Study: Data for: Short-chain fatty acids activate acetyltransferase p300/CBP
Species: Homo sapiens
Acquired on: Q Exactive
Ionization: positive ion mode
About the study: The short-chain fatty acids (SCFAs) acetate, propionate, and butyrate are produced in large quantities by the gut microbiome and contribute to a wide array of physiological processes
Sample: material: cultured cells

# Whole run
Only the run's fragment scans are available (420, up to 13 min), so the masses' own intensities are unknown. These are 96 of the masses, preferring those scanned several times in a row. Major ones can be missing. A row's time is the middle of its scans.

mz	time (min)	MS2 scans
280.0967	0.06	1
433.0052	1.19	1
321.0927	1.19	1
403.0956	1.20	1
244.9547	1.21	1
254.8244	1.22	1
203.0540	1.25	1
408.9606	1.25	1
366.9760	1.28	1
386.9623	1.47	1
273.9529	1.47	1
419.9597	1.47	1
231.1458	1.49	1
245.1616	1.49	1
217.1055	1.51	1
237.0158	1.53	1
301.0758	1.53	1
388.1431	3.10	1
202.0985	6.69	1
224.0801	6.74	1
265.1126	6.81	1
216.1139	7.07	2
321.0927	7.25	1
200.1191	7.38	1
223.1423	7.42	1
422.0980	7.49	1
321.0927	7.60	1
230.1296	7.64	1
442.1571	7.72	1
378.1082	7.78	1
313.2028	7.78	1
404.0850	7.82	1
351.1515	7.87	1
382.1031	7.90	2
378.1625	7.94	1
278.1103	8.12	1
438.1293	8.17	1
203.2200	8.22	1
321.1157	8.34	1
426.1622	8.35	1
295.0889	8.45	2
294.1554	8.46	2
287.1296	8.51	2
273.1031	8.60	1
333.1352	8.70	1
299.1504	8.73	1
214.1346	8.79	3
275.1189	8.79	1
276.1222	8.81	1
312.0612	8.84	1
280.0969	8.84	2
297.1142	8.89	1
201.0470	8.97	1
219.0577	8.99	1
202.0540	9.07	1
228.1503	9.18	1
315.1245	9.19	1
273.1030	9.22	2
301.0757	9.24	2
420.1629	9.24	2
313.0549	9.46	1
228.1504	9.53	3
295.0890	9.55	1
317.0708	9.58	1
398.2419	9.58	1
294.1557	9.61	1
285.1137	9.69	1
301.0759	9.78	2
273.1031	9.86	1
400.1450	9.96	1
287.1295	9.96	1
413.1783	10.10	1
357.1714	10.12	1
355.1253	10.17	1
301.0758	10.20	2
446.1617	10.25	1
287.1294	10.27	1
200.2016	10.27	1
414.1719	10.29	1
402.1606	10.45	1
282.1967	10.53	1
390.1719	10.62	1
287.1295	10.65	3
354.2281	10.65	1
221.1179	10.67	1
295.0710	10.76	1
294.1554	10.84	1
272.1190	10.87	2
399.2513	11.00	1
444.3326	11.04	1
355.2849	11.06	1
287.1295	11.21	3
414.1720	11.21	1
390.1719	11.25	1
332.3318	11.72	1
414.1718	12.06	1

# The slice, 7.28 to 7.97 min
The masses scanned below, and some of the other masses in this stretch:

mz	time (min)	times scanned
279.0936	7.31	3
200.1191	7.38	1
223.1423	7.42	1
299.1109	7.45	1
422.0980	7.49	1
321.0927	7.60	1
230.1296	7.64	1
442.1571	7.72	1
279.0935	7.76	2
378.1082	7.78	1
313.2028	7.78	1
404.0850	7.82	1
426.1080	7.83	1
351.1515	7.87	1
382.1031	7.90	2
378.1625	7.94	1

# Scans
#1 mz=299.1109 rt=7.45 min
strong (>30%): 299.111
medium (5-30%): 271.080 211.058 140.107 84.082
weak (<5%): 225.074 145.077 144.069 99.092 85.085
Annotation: Losses from the precursor: C2H4 to 271.080. By mass alone: 145.077 C9H9N2+, 140.107 C8H14NO+, 99.092 C5H11N2+.

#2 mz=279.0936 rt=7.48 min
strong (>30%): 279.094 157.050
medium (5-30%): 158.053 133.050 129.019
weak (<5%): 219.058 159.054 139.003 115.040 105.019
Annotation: Tentative composition C18H16OP+. Some main peaks are unassigned, so the spectrum may be mixed.

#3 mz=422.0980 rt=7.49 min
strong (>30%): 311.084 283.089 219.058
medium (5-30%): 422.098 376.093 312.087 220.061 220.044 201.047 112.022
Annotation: Losses from the precursor: CH2O2 to 376.093.

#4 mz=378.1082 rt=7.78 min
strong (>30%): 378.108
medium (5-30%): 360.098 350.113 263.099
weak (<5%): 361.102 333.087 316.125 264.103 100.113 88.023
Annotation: Tentative composition C21H17FN3OS+.
Peak assignments: 378.108 = C21H17FN3OS+ (precursor); 360.098 = C21H15FN3S+ (loss of H2O); 350.113 = C20H17FN3S+ (loss of CO); 333.087 = C20H14FN2S+ (loss of CH3NO); 263.099 = C17H12FN2+ (loss of C4H5NOS); 88.023 = C3H6NS+

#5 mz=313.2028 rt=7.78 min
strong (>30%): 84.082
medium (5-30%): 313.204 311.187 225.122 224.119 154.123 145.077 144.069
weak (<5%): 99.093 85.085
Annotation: By mass alone: 154.123 C9H16NO+, 145.077 C9H9N2+.

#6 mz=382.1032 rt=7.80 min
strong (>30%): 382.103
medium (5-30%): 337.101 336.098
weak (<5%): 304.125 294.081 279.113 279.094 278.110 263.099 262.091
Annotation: Candidate ion formulas, none certain: C20H17FN3O2S+, score 0.09. Losses from the precursor: CH2O2 to 336.098.

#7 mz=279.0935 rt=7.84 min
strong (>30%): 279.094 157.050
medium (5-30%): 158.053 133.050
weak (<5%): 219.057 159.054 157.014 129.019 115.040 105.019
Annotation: Tentative composition C18H16OP+. Some main peaks are unassigned, so the spectrum may be mixed.

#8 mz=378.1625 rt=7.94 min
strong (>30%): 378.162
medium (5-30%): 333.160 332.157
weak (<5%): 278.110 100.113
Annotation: Tentative composition C22H21FN3O2+.
Peak assignments: 378.162 = C22H21FN3O2+ (precursor); 332.157 = C21H19FN3+ (loss of CH2O2); 278.110 = C17H13FN3+ (loss of C5H8O2)

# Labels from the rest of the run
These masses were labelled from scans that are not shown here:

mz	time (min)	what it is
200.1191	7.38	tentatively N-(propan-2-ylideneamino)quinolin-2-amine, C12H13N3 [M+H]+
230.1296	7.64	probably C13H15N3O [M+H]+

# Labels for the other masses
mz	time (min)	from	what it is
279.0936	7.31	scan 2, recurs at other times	tentatively C18H16OP+ (the spectrum may be mixed) (perhaps background, or a peak's tail)
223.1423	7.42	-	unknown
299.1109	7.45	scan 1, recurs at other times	unknown (perhaps background, or a peak's tail)
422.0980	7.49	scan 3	unknown
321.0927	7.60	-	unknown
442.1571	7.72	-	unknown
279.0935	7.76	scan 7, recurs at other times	tentatively C18H16OP+ (the spectrum may be mixed) (perhaps background, or a peak's tail)
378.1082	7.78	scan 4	tentatively C21H17FN3OS+
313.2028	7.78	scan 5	unknown
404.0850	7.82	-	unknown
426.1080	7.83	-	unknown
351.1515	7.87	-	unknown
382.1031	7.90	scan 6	unknown
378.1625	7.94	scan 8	tentatively C22H21FN3O2+